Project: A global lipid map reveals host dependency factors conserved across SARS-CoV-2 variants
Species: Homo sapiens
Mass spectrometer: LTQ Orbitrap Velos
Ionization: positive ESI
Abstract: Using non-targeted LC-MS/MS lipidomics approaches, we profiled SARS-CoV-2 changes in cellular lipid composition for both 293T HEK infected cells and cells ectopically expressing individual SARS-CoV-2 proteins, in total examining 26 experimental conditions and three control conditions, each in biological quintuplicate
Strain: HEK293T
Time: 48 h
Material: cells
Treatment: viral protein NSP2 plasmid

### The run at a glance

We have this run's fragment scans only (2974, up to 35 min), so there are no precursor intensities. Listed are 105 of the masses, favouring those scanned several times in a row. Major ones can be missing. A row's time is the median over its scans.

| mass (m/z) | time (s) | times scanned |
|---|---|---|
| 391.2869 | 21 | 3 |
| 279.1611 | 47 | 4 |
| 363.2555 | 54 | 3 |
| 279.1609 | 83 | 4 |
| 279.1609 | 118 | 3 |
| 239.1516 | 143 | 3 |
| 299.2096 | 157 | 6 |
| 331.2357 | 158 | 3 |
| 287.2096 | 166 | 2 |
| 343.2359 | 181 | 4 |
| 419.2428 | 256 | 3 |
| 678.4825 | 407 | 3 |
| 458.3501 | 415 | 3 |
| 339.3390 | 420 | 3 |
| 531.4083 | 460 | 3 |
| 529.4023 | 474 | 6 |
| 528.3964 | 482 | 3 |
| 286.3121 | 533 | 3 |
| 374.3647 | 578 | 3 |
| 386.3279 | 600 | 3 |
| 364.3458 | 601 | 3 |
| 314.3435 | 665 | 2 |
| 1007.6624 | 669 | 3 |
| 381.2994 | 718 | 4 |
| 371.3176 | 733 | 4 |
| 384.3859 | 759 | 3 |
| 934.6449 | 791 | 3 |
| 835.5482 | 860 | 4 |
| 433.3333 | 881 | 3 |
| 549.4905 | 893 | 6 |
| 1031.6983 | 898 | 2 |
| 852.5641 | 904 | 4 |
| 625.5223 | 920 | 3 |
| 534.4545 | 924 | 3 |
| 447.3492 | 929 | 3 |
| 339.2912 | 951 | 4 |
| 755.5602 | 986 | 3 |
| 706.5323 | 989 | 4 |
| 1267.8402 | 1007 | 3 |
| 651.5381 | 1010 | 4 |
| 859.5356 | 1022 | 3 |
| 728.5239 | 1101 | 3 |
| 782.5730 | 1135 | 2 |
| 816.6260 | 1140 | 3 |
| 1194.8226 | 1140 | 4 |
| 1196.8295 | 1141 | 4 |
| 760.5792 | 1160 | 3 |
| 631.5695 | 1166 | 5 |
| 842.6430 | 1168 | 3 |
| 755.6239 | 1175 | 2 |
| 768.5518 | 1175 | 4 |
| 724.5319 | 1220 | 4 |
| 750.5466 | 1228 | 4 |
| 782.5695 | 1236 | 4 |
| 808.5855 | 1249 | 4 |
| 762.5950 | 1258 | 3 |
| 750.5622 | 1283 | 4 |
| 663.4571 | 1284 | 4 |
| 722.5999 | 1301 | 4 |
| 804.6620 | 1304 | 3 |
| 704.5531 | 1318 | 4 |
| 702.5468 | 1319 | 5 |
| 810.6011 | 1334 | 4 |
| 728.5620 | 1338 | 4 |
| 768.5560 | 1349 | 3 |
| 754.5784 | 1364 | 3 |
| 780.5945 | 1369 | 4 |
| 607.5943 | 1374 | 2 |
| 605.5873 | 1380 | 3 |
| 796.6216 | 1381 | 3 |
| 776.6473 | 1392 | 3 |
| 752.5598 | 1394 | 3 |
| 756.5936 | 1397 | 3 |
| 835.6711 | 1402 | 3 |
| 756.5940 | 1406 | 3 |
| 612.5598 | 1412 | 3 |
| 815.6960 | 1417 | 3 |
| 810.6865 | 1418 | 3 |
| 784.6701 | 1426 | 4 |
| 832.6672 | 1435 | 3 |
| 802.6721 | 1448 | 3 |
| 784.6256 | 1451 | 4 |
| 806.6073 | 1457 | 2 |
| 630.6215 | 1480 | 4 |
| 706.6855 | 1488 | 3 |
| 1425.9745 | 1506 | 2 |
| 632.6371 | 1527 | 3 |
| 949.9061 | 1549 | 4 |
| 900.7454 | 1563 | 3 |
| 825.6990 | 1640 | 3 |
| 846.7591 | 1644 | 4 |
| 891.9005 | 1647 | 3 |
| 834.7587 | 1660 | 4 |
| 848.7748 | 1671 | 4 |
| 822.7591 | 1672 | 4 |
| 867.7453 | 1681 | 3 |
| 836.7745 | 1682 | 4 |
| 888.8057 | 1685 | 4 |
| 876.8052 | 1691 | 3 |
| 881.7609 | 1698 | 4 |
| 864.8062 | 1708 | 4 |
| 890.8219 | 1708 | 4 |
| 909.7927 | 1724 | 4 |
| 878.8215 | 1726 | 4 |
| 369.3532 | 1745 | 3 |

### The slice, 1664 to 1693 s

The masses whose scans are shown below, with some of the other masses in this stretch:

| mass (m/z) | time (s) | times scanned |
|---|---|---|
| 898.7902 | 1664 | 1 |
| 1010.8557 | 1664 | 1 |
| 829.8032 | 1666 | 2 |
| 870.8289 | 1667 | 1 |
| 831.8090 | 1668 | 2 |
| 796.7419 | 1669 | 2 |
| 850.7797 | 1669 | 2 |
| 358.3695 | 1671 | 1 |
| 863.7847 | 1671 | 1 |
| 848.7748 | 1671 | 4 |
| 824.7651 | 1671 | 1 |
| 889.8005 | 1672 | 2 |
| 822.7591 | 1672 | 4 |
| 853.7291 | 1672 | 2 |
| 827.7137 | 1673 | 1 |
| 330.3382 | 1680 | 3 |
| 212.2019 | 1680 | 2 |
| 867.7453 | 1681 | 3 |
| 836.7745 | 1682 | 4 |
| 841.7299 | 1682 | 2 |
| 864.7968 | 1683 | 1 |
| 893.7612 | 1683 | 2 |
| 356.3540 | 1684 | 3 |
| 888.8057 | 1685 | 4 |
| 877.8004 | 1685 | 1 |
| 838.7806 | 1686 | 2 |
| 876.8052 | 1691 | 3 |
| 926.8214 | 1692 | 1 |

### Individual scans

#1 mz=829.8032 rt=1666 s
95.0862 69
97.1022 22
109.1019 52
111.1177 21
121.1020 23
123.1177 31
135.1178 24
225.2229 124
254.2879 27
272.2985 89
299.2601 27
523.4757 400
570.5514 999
Fragments with one fitting formula: 109.1019 C8H13+, 95.0862 C7H11+. No confident formula. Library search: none.

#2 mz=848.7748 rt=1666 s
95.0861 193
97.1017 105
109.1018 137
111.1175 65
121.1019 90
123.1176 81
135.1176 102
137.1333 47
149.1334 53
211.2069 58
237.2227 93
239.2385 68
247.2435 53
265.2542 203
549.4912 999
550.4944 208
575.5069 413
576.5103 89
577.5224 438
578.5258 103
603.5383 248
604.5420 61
triacylglycerol; TG 50:2; C53H98O6; [M+NH4]+. Sum composition; the individual chains are not resolved.
Assigned peaks:
- 95.0861 C7H11+
- 97.1017 C7H13+
- 109.1018 C8H13+
- 111.1175 C8H15+
- 121.1019 C9H13+
- 123.1176 C9H15+
- 135.1176 C10H15+
- 137.1333 C10H17+
- 149.1334 C11H17+
- 211.2069 C14H27O+
- 237.2227 C16H29O+
- 239.2385 C16H31O+
- 247.2435 C18H31+
- 265.2542 C18H33O+
- 549.4912 C35H65O4+
- 575.5069 C37H67O4+
- 577.5224 C37H69O4+
- 603.5383 C39H71O4+

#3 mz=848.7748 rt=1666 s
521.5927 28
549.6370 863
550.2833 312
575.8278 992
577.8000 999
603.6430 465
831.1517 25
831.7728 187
Tentative composition C53H102NO6+. This scan alone may not settle the call. Much of the strong signal is not assigned to this ion.

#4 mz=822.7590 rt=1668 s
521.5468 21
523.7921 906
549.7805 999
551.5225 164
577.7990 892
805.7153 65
Tentative composition C51H100NO6+. This scan alone may not settle the call. Much of the strong signal is not assigned to this ion.

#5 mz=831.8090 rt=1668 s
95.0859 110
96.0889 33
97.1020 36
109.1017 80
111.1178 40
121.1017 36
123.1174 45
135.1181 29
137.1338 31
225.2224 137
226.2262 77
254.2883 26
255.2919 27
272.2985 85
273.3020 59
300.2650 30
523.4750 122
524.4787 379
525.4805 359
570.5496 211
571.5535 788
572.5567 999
Fragments with one fitting formula: 109.1017 C8H13+, 95.0859 C7H11+. No confident formula. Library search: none.

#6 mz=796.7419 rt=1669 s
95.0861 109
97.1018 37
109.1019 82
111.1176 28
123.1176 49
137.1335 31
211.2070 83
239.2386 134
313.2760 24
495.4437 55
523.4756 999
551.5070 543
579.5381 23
Lipid: TG 46:0 (C49H94O6, [M+NH4]+).
Assigned peaks:
- 95.0861 C7H11+
- 109.1019 C8H13+
- 123.1176 C9H15+
- 211.2070 C14H27O+
- 239.2386 C16H31O+
- 495.4437 C31H59O4+
- 523.4756 C33H63O4+
- 551.5070 C35H67O4+

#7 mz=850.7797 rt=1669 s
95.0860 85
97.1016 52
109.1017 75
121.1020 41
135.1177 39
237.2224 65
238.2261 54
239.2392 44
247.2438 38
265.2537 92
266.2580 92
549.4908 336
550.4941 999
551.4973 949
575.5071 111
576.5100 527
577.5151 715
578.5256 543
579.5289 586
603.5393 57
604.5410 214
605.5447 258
Tentative composition C53H102NO6+. What was isolated is the M+2 isotope of that ion.

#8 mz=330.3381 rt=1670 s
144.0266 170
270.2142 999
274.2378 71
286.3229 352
The ion is C20H44NO2+. Much of the strong signal is not assigned to this ion.

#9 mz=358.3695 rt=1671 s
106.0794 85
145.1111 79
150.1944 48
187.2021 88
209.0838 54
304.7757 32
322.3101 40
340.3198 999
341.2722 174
Tentative composition C22H48NO2+.

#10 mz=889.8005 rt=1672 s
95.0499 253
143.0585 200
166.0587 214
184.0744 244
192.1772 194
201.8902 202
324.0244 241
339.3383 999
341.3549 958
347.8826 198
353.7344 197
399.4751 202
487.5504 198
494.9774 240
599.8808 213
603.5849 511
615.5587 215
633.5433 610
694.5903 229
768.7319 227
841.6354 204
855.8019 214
Tentative composition C55H105N2O6+. This ion alone may not settle the call. (p = 0.62).
Assigned peaks:
- 95.0499 C6H7O+
- 339.3383 C21H43N2O+
- 341.3549 C21H45N2O+
- 603.5849 C39H75N2O2+
- 615.5587 C37H75O6+
- 694.5903 C41H78N2O6+•
- 768.7319 C54H92N2+•

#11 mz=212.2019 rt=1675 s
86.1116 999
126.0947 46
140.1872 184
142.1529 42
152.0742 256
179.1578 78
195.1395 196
The ion is C13H26NO+. This scan alone may not settle the call. Much of the strong signal is not assigned to this ion.

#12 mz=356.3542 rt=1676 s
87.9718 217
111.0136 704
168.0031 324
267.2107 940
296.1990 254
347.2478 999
The ion is C22H46NO2+. Much of the strong signal is not assigned to this ion.

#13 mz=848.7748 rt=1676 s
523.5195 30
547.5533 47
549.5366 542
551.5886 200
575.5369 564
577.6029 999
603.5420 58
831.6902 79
Tentative composition C53H102NO6+.

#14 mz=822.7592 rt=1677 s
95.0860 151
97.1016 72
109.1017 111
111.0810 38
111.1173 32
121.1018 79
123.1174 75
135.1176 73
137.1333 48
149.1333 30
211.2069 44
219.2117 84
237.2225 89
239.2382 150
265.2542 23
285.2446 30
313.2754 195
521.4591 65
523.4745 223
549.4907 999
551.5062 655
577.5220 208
[M+NH4]+ of TG 48:1, C51H96O6 (rule-based lipid annotation). Only the total of carbons and double bonds is known.
Assigned peaks:
- 95.0860 C7H11+
- 97.1016 C7H13+
- 109.1017 C8H13+
- 121.1018 C9H13+
- 123.1174 C9H15+
- 135.1176 C10H15+
- 137.1333 C10H17+
- 211.2069 C14H27O+
- 219.2117 C16H27+
- 237.2225 C16H29O+
- 239.2382 C16H31O+
- 313.2754 C19H37O3+
- 521.4591 C33H61O4+
- 523.4745 C33H63O4+
- 549.4907 C35H65O4+
- 551.5062 C35H67O4+
- 577.5220 C37H69O4+

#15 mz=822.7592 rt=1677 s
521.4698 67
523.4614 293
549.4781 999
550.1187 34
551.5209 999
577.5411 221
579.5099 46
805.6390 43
Tentative composition C51H100NO6+. (p = 0.82).
Assigned peaks:
- 549.4781 C34H63NO4+•

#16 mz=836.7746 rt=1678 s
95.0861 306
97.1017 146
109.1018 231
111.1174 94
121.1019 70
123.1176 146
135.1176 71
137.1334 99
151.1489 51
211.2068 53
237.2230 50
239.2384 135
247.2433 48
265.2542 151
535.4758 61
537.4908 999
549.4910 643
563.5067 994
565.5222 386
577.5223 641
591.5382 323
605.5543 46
[M+NH4]+ of TG 49:1, C52H98O6 (rule-based lipid annotation). Only the total of carbons and double bonds is known.
Assigned peaks:
- 95.0861 C7H11+
- 97.1017 C7H13+
- 109.1018 C8H13+
- 111.1174 C8H15+
- 121.1019 C9H13+
- 123.1176 C9H15+
- 135.1176 C10H15+
- 137.1334 C10H17+
- 151.1489 C11H19+
- 211.2068 C14H27O+
- 237.2230 C16H29O+
- 239.2384 C16H31O+
- 247.2433 C18H31+
- 265.2542 C18H33O+
- 535.4758 C34H63O4+
- 537.4908 C34H65O4+
- 549.4910 C35H65O4+
- 563.5067 C36H67O4+
- 565.5222 C36H69O4+
- 577.5223 C37H69O4+
- 591.5382 C38H71O4+
- 605.5543 C39H73O4+

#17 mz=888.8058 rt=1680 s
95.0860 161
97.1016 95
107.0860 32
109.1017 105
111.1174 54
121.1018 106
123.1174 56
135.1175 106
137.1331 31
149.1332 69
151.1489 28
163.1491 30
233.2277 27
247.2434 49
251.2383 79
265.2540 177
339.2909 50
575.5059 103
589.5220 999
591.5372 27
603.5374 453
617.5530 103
Level 3: TG 53:3 | C56H102O6 | [M+NH4]+.
Assigned peaks:
- 95.0860 C7H11+
- 97.1016 C7H13+
- 109.1017 C8H13+
- 111.1174 C8H15+
- 121.1018 C9H13+
- 123.1174 C9H15+
- 135.1175 C10H15+
- 149.1332 C11H17+
- 247.2434 C18H31+
- 251.2383 C17H31O+
- 265.2540 C18H33O+
- 339.2909 C21H39O3+
- 575.5059 C37H67O4+
- 589.5220 C38H69O4+
- 603.5374 C39H71O4+
- 617.5530 C40H73O4+

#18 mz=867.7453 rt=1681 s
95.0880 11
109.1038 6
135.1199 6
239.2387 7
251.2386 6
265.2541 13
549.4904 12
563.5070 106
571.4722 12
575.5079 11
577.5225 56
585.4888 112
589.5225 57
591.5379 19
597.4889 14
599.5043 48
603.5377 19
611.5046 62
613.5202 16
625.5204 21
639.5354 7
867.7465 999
Ion C54H100NaO6+, likely [M+Na]+ of C54H100O6; structure open. (p = 0.97).
Assigned peaks:
- 239.2387 C16H31O+
- 251.2386 C17H31O+
- 265.2541 C18H33O+
- 563.5070 C36H67O4+
- 571.4722 C35H64NaO4+
- 575.5079 C37H67O4+
- 577.5225 C37H69O4+
- 589.5225 C38H69O4+
- 597.4889 C37H66NaO4+
- 599.5043 C37H68NaO4+
- 611.5046 C38H68NaO4+
- 625.5204 C39H70NaO4+
- 639.5354 C40H72NaO4+
- 867.7465 precursor

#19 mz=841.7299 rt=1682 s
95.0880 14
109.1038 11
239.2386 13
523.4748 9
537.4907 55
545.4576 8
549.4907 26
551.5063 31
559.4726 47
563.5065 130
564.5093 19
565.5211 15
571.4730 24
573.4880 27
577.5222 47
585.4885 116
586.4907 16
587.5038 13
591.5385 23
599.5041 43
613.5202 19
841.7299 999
Elutes with scan 16, and the two masses fit one molecule, C52H98O6, as [M+NH4]+ there and [M+Na]+ here. The ion is then C52H98NaO6+.
Assigned peaks:
- 239.2386 C16H31O+
- 523.4748 C33H63O4+
- 537.4907 C34H65O4+
- 549.4907 C35H65O4+
- 551.5063 C35H67O4+
- 559.4726 C34H64NaO4+
- 563.5065 C36H67O4+
- 571.4730 C35H64NaO4+
- 573.4880 C35H66NaO4+
- 585.4885 C36H66NaO4+
- 587.5038 C36H68NaO4+
- 591.5385 C38H71O4+
- 599.5041 C37H68NaO4+
- 613.5202 C38H70NaO4+
- 841.7299 precursor

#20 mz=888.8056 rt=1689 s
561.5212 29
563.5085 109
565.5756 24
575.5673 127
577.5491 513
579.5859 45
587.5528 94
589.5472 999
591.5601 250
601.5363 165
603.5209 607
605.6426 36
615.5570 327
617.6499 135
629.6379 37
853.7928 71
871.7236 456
Tentative composition C56H106NO6+. (p = 0.83).
Assigned peaks:
- 563.5085 C36H67O4+
- 589.5472 C38H71NO3+•
- 615.5570 C37H75O6+

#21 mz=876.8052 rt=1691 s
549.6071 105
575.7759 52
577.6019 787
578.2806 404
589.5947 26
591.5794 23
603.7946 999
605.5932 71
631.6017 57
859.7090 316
Tentative composition C55H106NO6+.

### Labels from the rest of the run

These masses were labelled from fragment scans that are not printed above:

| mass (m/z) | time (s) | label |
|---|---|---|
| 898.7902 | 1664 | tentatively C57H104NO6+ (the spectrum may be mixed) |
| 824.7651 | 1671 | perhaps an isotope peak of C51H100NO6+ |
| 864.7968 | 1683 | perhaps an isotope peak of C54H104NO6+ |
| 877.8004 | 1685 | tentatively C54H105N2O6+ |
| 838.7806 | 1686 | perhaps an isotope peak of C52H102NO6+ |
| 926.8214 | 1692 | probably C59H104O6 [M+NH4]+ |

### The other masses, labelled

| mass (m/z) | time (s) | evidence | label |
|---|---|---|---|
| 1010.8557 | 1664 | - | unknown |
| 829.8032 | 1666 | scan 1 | unknown |
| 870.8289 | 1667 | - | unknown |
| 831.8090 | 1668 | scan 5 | unknown |
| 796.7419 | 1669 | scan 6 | TG 46:0, C49H94O6 [M+NH4]+ |
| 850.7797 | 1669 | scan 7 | perhaps an isotope peak of C53H102NO6+ |
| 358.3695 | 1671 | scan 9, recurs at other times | tentatively C22H48NO2+ (perhaps background, or a peak's tail) |
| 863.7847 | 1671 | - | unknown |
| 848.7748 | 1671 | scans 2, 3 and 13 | TG 50:2, C53H98O6 [M+NH4]+ |
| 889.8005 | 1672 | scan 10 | tentatively C55H105N2O6+ |
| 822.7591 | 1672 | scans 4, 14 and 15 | TG 48:1, C51H96O6 [M+NH4]+ |
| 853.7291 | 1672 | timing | probably [M+Na]+ of the molecule that gives 848.7748 (TG 50:2) |
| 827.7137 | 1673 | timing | probably [M+Na]+ of the molecule that gives 822.7591 (TG 48:1) |
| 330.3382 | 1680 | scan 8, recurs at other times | probably C20H44NO2+ (the spectrum may be mixed) (perhaps background, or a peak's tail) |
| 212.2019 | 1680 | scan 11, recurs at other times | probably C13H26NO+ (the spectrum may be mixed) (perhaps background, or a peak's tail) |
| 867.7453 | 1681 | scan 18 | probably C54H100O6 [M+Na]+ |
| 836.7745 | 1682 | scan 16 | TG 49:1, C52H98O6 [M+NH4]+ |
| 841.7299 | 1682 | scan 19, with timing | probably [M+Na]+ of the molecule that gives 836.7745 (TG 49:1) |
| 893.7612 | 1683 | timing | probably [M+Na]+ of the molecule that gives 888.8057 (TG 53:3) |
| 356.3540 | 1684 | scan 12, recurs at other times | probably C22H46NO2+ (the spectrum may be mixed) (perhaps background, or a peak's tail) |
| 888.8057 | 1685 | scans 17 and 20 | TG 53:3, C56H102O6 [M+NH4]+ |
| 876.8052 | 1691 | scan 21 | tentatively C55H106NO6+ |

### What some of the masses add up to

- At 1671 s, 2 masses probably come from one molecule, TG 50:2 (C53H98O6): 848.7748 [M+NH4]+ and 853.7291 [M+Na]+.
- At 1672 s, 2 masses probably come from one molecule, TG 48:1 (C51H96O6): 822.7591 [M+NH4]+ and 827.7137 [M+Na]+.
- At 1682 s, 2 masses probably come from one molecule, TG 49:1 (C52H98O6): 836.7745 [M+NH4]+ and 841.7299 [M+Na]+.
- At 1685 s, 2 masses probably come from one molecule, TG 53:3 (C56H102O6): 888.8057 [M+NH4]+ and 893.7612 [M+Na]+.